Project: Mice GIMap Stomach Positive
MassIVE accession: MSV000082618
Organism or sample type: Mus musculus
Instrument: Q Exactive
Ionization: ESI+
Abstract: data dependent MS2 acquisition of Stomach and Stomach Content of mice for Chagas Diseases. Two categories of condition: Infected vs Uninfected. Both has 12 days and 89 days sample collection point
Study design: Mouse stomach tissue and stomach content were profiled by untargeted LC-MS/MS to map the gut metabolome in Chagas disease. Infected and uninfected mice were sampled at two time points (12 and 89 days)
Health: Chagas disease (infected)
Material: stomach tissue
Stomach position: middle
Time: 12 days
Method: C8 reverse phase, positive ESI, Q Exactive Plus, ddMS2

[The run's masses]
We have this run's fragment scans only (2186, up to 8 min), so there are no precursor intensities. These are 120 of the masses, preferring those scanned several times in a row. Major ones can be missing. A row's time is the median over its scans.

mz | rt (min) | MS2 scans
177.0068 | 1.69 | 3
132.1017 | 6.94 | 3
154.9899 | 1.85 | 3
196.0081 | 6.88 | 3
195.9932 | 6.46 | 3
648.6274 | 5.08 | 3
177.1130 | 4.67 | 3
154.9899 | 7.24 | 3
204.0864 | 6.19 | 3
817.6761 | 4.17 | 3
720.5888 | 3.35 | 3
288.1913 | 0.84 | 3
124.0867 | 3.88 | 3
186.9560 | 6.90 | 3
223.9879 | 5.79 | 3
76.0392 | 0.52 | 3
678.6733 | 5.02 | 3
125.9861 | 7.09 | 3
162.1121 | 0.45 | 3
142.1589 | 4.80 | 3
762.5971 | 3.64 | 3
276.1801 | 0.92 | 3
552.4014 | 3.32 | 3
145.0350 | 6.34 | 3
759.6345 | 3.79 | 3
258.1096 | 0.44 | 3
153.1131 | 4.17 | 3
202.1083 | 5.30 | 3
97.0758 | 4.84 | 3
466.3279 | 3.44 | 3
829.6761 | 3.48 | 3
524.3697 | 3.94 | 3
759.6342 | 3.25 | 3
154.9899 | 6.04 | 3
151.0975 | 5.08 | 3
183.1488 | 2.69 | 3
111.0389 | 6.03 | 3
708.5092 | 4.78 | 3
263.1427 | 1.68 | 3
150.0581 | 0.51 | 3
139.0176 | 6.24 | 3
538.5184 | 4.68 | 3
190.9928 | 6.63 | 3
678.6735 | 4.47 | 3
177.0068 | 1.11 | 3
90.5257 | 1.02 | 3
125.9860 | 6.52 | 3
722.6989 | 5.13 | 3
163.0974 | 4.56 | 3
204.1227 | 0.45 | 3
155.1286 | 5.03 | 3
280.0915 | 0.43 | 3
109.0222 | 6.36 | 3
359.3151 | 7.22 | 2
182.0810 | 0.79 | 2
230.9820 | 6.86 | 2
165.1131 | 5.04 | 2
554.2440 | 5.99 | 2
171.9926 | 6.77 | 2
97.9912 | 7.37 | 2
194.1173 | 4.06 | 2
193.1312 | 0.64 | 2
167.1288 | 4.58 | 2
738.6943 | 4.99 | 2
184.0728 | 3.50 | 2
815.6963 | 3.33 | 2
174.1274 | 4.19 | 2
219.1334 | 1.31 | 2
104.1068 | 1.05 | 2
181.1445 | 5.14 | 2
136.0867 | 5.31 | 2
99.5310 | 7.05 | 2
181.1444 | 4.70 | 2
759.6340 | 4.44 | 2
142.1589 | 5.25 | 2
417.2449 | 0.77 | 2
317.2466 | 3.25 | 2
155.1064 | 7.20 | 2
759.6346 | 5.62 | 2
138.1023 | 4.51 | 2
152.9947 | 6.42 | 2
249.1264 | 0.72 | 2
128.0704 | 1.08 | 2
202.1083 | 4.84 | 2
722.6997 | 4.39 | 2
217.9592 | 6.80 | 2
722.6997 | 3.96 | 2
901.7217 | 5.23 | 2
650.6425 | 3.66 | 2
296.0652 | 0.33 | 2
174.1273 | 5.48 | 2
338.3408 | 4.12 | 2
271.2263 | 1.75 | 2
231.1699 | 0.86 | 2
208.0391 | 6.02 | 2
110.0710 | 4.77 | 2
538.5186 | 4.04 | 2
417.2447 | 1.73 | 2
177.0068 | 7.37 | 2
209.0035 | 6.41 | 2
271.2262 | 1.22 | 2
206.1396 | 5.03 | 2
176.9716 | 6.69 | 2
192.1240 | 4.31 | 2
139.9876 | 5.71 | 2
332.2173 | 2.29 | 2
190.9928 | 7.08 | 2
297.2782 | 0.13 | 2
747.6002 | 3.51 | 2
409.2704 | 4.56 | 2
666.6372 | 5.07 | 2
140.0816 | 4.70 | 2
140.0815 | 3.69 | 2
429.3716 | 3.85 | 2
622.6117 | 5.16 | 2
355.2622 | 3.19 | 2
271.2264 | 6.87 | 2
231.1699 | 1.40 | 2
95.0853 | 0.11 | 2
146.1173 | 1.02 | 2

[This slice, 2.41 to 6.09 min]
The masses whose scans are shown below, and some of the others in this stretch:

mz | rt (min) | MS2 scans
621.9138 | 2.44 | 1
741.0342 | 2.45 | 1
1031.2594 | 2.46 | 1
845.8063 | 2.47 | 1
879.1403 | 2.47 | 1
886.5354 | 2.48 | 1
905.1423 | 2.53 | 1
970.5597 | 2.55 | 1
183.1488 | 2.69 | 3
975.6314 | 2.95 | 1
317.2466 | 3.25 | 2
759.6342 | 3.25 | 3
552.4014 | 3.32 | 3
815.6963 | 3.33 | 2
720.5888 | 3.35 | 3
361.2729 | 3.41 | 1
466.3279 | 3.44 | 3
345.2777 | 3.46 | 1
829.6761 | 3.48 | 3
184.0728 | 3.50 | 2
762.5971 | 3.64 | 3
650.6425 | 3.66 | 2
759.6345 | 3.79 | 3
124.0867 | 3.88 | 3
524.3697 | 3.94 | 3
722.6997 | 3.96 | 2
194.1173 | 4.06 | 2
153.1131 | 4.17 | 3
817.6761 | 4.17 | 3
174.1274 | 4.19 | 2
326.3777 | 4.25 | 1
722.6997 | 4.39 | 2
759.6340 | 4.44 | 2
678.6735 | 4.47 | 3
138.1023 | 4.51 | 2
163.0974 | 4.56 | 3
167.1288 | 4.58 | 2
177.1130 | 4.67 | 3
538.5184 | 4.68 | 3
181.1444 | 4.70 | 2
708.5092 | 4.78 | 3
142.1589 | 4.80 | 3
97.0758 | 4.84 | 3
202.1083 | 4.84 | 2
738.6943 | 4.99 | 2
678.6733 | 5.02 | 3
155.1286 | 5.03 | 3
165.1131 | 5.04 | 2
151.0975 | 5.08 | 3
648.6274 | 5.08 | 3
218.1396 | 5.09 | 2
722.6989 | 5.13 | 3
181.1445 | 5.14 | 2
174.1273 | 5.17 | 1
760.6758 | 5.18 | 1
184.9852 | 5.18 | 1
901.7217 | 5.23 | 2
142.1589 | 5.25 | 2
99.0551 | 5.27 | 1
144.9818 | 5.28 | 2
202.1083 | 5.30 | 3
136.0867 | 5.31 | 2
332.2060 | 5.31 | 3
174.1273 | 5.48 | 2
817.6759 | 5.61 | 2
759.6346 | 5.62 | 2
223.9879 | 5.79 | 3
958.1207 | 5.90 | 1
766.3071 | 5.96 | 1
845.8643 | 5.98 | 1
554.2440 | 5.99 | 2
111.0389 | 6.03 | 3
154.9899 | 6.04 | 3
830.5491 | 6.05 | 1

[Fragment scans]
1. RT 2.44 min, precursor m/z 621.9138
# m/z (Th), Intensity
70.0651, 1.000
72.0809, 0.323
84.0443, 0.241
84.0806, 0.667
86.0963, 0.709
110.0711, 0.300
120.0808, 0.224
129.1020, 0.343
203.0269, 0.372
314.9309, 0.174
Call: Low-mass fragments fit 129.1020 C6H13N2O+, 120.0808 C8H10N+, 110.0711 C5H8N3+, 86.0963 C5H12N+, 84.0806 C5H10N+, 84.0443 C4H6NO+, 72.0809 C4H10N+, 70.0651 C4H8N+. Often a marker: 120.0808 (phenylalanine immonium), 110.0711 (histidine immonium), 86.0963 (leucine or isoleucine immonium); isomers are possible. No confident formula. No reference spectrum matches.

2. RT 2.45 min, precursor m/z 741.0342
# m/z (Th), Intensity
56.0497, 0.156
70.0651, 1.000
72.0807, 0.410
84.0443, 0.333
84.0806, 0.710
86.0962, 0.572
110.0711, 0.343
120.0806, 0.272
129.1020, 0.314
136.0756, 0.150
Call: Low-mass fragments fit 136.0756 C8H10NO+, 129.1020 C6H13N2O+, 120.0806 C8H10N+, 110.0711 C5H8N3+, 86.0962 C5H12N+, 84.0806 C5H10N+, 84.0443 C4H6NO+, 72.0807 C4H10N+, 70.0651 C4H8N+, 56.0497 C3H6N+. Often a marker: 136.0756 (tyrosine immonium), 120.0806 (phenylalanine immonium), 110.0711 (histidine immonium); isomers are possible. No confident formula. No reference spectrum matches.

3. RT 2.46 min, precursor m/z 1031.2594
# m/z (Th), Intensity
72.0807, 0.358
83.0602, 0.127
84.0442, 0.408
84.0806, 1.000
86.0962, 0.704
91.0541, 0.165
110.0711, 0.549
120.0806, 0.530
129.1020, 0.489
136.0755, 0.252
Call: Low-mass fragments fit 136.0755 C8H10NO+, 129.1020 C6H13N2O+, 120.0806 C8H10N+, 110.0711 C5H8N3+, 91.0541 C7H7+, 86.0962 C5H12N+, 84.0806 C5H10N+, 84.0442 C4H6NO+, 83.0602 C4H7N2+, 72.0807 C4H10N+. Often a marker: 136.0755 (tyrosine immonium), 120.0806 (phenylalanine immonium), 110.0711 (histidine immonium); isomers are possible. No confident formula. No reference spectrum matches.

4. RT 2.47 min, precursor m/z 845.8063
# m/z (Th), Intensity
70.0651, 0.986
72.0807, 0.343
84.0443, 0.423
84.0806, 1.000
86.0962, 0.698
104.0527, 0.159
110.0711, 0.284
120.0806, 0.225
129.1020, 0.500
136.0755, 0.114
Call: Low-mass fragments fit 136.0755 C8H10NO+, 129.1020 C6H13N2O+, 120.0806 C8H10N+, 110.0711 C5H8N3+, 86.0962 C5H12N+, 84.0806 C5H10N+, 84.0443 C4H6NO+, 72.0807 C4H10N+, 70.0651 C4H8N+. Often a marker: 120.0806 (phenylalanine immonium), 110.0711 (histidine immonium), 86.0962 (leucine or isoleucine immonium); isomers are possible. No confident formula. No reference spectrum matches.

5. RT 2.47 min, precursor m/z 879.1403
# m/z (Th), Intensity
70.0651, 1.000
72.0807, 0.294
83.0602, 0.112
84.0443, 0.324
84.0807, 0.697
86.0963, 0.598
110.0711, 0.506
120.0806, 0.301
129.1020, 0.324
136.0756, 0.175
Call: Low-mass fragments fit 136.0756 C8H10NO+, 129.1020 C6H13N2O+, 120.0806 C8H10N+, 110.0711 C5H8N3+, 86.0963 C5H12N+, 84.0807 C5H10N+, 84.0443 C4H6NO+, 83.0602 C4H7N2+, 72.0807 C4H10N+, 70.0651 C4H8N+. Often a marker: 136.0756 (tyrosine immonium), 120.0806 (phenylalanine immonium), 110.0711 (histidine immonium); isomers are possible. No confident formula. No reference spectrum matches.

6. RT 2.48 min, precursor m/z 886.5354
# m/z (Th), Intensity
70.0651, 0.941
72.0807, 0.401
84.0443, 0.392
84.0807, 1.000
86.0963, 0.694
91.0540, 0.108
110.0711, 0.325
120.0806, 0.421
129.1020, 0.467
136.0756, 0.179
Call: Low-mass fragments fit 136.0756 C8H10NO+, 129.1020 C6H13N2O+, 120.0806 C8H10N+, 110.0711 C5H8N3+, 91.0540 C7H7+, 86.0963 C5H12N+, 84.0807 C5H10N+, 84.0443 C4H6NO+, 72.0807 C4H10N+, 70.0651 C4H8N+. Often a marker: 136.0756 (tyrosine immonium), 120.0806 (phenylalanine immonium), 110.0711 (histidine immonium); isomers are possible. No confident formula. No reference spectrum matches.

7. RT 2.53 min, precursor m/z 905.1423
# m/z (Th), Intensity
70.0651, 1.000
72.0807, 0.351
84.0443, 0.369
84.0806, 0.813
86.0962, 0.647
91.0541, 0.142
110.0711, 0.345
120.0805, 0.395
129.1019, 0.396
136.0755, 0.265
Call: Low-mass fragments fit 136.0755 C8H10NO+, 129.1019 C6H13N2O+, 120.0805 C8H10N+, 110.0711 C5H8N3+, 91.0541 C7H7+, 86.0962 C5H12N+, 84.0806 C5H10N+, 84.0443 C4H6NO+, 72.0807 C4H10N+, 70.0651 C4H8N+. Often a marker: 136.0755 (tyrosine immonium), 120.0805 (phenylalanine immonium), 110.0711 (histidine immonium); isomers are possible. No confident formula. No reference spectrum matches.

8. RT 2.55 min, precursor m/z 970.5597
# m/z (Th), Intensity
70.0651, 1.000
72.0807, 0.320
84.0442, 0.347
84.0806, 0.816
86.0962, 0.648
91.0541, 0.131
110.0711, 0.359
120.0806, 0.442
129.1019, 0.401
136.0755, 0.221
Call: Low-mass fragments fit 136.0755 C8H10NO+, 129.1019 C6H13N2O+, 120.0806 C8H10N+, 110.0711 C5H8N3+, 91.0541 C7H7+, 86.0962 C5H12N+, 84.0806 C5H10N+, 84.0442 C4H6NO+, 72.0807 C4H10N+, 70.0651 C4H8N+. Often a marker: 136.0755 (tyrosine immonium), 120.0806 (phenylalanine immonium), 110.0711 (histidine immonium); isomers are possible. No confident formula. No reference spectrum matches.

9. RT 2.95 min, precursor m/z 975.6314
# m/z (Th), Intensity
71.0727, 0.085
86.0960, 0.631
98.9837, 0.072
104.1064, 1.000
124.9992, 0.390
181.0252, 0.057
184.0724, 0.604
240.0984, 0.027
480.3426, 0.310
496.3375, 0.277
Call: Low-mass fragments fit 104.1064 C5H14NO+, 86.0960 C5H12N+. Often a marker: 104.1064 (choline); isomers are possible. No confident formula. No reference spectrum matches.

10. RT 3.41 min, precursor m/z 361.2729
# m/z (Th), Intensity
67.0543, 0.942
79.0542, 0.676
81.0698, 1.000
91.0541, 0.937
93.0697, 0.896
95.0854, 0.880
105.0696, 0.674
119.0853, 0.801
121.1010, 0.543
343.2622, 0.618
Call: Neutral losses: H2O to 343.2622. Low-mass fragments fit 121.1010 C9H13+, 119.0853 C9H11+, 105.0696 C8H9+, 95.0854 C7H11+, 93.0697 C7H9+, 91.0541 C7H7+, 81.0698 C6H9+, 79.0542 C6H7+, 67.0543 C5H7+. Often a marker: 91.0541 (benzyl or tropylium); isomers are possible. No confident formula. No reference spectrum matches.

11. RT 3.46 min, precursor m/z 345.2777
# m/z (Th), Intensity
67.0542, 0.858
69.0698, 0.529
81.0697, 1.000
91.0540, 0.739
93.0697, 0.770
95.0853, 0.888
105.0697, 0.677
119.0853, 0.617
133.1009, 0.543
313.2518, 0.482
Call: Neutral losses: CH4O to 313.2518. Ranked ion formulas (unconfirmed): C23H37O2+, score 0.88. Assuming C23H37O2+: fragment formulas: 313.2518 C22H33O+, 133.1009 C10H13+, 119.0853 C9H11+, 105.0697 C8H9+, 95.0853 C7H11+, 93.0697 C7H9+, 91.0540 C7H7+, 81.0697 C6H9+, 69.0698 C5H9+, 67.0542 C5H7+. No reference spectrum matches.

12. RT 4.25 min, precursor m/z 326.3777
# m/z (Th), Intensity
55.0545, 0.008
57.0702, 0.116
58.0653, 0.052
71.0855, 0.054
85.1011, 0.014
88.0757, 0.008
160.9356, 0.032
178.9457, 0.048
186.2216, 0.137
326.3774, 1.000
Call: [M]+ of C22H48N; probably Didecyl-dimethylammonium, CCCCCCCCCC[N+](C)(C)CCCCCCCCCC or a near isomer. Estimated probability 0.81. Class: Organonitrogen compounds.
Peak assignments: 326.3774 C22H48N+ precursor; 186.2216 C12H28N+; 85.1011 C6H13+; 71.0855 C5H11+; 58.0653 C3H8N+; 57.0702 C4H9+; 55.0545 C4H7+
Chance of each structure for C22H48N [M]+: Didecyl-dimethylammonium, CCCCCCCCCC[N+](C)(C)CCCCCCCCCC 47%; other 53%

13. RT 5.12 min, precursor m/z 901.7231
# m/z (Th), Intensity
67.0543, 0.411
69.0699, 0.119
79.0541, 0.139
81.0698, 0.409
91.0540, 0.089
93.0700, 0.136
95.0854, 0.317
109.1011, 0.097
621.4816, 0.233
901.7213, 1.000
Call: Tentative composition C57H98NaO6+.
Peak assignments: 901.7213 C57H98NaO6+ precursor; 621.4816 C39H66NaO4+; 109.1011 C8H13+; 95.0854 C7H11+; 93.0700 C7H9+; 91.0540 C7H7+; 81.0698 C6H9+; 79.0541 C6H7+; 69.0699 C5H9+; 67.0543 C5H7+

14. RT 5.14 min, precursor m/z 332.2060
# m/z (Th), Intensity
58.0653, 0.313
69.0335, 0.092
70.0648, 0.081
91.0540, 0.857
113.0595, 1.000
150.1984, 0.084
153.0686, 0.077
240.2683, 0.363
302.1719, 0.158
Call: Tentative composition C16H30NO6+. This scan alone may not settle the call. Estimated probability 0.88.
Peak assignments: 153.0686 C12H9+; 113.0595 C6H9O2+; 91.0540 C7H7+; 70.0648 C4H8N+; 69.0335 C4H5O+; 58.0653 C3H8N+
Chance of each structure for C16H26O6 [M+NH4]+: C=C(C)C(=O)OCCOC(COC(=O)C(=C)C)OCCCC 5%; C=C(C)C(=O)OCCOCC(OCCCC)OC(=O)C(=C)C 4%; C=C(C)C(=O)OCCOC(=O)CCC(=O)OCCCCCC 3%; other 88%

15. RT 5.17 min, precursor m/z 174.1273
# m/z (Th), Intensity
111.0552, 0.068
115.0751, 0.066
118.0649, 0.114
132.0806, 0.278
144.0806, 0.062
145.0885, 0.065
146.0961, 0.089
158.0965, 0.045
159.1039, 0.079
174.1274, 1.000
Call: Ion C12H16N+, likely [M+H]+ of C12H15N; structure open. Estimated probability 0.84.
Peak assignments: 174.1274 C12H16N+ precursor; 159.1039 C11H13N+•; 158.0965 C11H12N+; 146.0961 C10H12N+; 145.0885 C10H11N+•; 144.0806 C10H10N+; 132.0806 C9H10N+; 118.0649 C8H8N+
Chance of each structure: 2,2,4-Trimethyl-1,2-dihydroquinoline, CC1=CC(C)(C)Nc2ccccc21 as [M+H]+ 48%; 2-(1,2,3,4-tetrahydroquinolin-2-yl)propan-2-ol, CC(C)(O)C1CCc2ccccc2N1 as [M+H-H2O]+ 5%; CC1Nc2ccccc2C(O)C1(C)C as [M+H-H2O]+ (in silico) 3%; other 44%

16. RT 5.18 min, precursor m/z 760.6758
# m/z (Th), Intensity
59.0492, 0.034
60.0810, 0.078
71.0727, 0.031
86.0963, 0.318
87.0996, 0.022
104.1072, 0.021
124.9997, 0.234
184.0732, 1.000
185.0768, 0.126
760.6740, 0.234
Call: Low-mass fragments fit 86.0963 C5H12N+, 60.0810 C3H10N+. No confident formula. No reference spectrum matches.

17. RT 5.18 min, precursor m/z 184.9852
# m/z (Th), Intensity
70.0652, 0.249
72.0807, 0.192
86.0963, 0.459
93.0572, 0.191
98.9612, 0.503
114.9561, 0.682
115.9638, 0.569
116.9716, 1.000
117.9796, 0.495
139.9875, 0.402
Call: Reads as inorganic or metal-containing ion. Estimated probability 0.80.

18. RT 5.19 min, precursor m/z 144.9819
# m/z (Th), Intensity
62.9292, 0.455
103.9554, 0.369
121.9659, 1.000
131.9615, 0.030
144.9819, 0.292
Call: Reads as inorganic or metal-containing ion. Estimated probability 0.80.

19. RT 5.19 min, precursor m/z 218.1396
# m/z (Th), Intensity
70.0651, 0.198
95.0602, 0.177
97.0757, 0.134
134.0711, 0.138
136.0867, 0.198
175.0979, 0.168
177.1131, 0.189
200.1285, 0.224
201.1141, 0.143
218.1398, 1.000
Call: The ion is C11H16N5+. This ion alone may not settle the call. Estimated probability 0.98.
Peak assignments: 218.1398 C11H16N5+ precursor; 201.1141 C11H13N4+; 175.0979 C9H11N4+; 136.0867 C7H10N3+; 134.0711 C7H8N3+; 97.0757 C5H9N2+; 95.0602 C5H7N2+; 70.0651 C4H8N+

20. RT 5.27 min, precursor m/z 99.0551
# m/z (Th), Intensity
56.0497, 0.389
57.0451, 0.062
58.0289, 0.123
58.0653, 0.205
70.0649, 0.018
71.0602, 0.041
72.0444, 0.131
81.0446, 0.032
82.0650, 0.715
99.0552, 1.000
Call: Ion C4H7N2O+, likely [M+H]+ of C4H6N2O; structure open.

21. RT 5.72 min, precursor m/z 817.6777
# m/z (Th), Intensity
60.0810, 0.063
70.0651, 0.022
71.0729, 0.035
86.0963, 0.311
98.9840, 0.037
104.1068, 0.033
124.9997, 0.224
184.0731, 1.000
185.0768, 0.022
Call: Low-mass fragments fit 86.0963 C5H12N+, 60.0810 C3H10N+. No confident formula. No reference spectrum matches.

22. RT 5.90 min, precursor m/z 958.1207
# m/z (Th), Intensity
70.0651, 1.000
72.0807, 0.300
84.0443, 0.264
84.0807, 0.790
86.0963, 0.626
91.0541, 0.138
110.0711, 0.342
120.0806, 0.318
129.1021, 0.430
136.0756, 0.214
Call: Low-mass fragments fit 136.0756 C8H10NO+, 129.1021 C6H13N2O+, 120.0806 C8H10N+, 110.0711 C5H8N3+, 91.0541 C7H7+, 86.0963 C5H12N+, 84.0807 C5H10N+, 84.0443 C4H6NO+, 72.0807 C4H10N+, 70.0651 C4H8N+. Often a marker: 136.0756 (tyrosine immonium), 120.0806 (phenylalanine immonium), 110.0711 (histidine immonium); isomers are possible. No confident formula. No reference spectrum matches.

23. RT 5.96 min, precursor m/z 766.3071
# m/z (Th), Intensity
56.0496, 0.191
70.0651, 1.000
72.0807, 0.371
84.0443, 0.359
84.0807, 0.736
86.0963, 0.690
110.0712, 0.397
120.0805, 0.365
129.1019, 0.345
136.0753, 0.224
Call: Low-mass fragments fit 136.0753 C8H10NO+, 129.1019 C6H13N2O+, 120.0805 C8H10N+, 110.0712 C5H8N3+, 86.0963 C5H12N+, 84.0807 C5H10N+, 84.0443 C4H6NO+, 72.0807 C4H10N+, 70.0651 C4H8N+, 56.0496 C3H6N+. Often a marker: 136.0753 (tyrosine immonium), 120.0805 (phenylalanine immonium), 110.0712 (histidine immonium); isomers are possible. No confident formula. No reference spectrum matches.

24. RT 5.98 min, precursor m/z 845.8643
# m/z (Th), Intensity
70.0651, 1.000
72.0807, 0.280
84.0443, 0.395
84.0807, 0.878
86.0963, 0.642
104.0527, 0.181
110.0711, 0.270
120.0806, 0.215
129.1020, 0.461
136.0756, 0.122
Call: Low-mass fragments fit 136.0756 C8H10NO+, 129.1020 C6H13N2O+, 120.0806 C8H10N+, 110.0711 C5H8N3+, 86.0963 C5H12N+, 84.0807 C5H10N+, 84.0443 C4H6NO+, 72.0807 C4H10N+, 70.0651 C4H8N+. Often a marker: 120.0806 (phenylalanine immonium), 110.0711 (histidine immonium), 84.0807 (lysine or pipecolate immonium); isomers are possible. No confident formula. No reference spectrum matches.

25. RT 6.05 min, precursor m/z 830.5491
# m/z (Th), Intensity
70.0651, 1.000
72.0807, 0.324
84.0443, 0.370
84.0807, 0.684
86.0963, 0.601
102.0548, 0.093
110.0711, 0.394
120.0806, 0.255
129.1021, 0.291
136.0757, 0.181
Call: Low-mass fragments fit 136.0757 C8H10NO+, 129.1021 C6H13N2O+, 120.0806 C8H10N+, 110.0711 C5H8N3+, 102.0548 C4H8NO2+, 86.0963 C5H12N+, 84.0807 C5H10N+, 84.0443 C4H6NO+, 72.0807 C4H10N+, 70.0651 C4H8N+. Often a marker: 136.0757 (tyrosine immonium), 120.0806 (phenylalanine immonium), 110.0711 (histidine immonium); isomers are possible. No confident formula. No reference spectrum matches.

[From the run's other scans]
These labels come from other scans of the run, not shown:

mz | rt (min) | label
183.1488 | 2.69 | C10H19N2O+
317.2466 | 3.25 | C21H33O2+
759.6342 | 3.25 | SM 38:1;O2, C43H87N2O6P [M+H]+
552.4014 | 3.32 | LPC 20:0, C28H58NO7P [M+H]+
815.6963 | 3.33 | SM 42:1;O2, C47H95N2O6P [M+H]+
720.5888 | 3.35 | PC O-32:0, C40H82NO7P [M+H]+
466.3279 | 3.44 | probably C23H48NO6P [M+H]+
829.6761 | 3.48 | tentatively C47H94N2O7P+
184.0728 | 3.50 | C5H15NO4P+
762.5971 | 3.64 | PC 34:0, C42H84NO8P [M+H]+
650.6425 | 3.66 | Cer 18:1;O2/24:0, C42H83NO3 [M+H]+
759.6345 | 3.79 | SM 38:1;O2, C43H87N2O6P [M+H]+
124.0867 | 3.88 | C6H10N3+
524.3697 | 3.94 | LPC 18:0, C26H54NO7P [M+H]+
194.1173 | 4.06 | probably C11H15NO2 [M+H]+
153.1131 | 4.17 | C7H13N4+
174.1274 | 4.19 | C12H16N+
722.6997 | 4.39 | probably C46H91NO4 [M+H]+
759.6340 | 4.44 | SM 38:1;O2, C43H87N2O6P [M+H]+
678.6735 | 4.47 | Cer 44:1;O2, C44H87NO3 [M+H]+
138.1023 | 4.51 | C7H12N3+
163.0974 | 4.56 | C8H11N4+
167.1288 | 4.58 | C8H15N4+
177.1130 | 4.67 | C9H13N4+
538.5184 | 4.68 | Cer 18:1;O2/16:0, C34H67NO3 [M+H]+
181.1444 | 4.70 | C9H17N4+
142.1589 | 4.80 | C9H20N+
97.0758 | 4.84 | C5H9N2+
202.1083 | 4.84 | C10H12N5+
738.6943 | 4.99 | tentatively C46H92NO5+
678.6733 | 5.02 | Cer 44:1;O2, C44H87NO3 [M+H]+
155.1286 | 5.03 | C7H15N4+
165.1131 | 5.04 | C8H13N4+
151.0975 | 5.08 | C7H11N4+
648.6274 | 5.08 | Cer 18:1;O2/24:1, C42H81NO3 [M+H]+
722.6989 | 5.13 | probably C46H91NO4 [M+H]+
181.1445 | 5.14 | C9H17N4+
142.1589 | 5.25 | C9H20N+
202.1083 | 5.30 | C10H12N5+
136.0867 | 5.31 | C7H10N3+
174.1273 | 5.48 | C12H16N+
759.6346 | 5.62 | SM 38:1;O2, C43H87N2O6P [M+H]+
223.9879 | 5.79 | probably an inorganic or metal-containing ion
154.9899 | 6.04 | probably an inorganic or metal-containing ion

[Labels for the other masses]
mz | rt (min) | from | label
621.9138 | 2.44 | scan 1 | not assigned
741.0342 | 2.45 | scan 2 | not assigned
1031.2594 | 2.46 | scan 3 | not assigned
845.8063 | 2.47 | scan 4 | not assigned
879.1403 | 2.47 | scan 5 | not assigned
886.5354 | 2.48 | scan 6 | not assigned
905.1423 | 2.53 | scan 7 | not assigned
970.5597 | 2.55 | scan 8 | not assigned
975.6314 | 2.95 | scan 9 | not assigned
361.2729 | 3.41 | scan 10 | not assigned
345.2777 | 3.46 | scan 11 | not assigned
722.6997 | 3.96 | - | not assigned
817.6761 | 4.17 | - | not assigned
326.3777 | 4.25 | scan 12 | likely Didecyl-dimethylammonium or an isomer, C22H48N [M]+, usually a lab contaminant
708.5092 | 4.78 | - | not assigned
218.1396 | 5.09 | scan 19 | probably C11H16N5+
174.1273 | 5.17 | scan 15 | probably C12H15N [M+H]+
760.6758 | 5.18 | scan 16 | not assigned
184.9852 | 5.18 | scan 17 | probably an inorganic or metal-containing ion
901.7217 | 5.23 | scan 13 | tentatively C57H98NaO6+
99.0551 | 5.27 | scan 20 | probably C4H6N2O [M+H]+
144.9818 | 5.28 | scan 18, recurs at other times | probably an inorganic or metal-containing ion (perhaps background, or a peak's tail)
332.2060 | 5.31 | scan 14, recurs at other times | tentatively C16H30NO6+ (perhaps background, or a peak's tail)
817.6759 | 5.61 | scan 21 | not assigned
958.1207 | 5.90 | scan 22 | not assigned
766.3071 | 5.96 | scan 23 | not assigned
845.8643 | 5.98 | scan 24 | not assigned
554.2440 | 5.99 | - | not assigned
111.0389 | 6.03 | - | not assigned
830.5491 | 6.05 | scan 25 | not assigned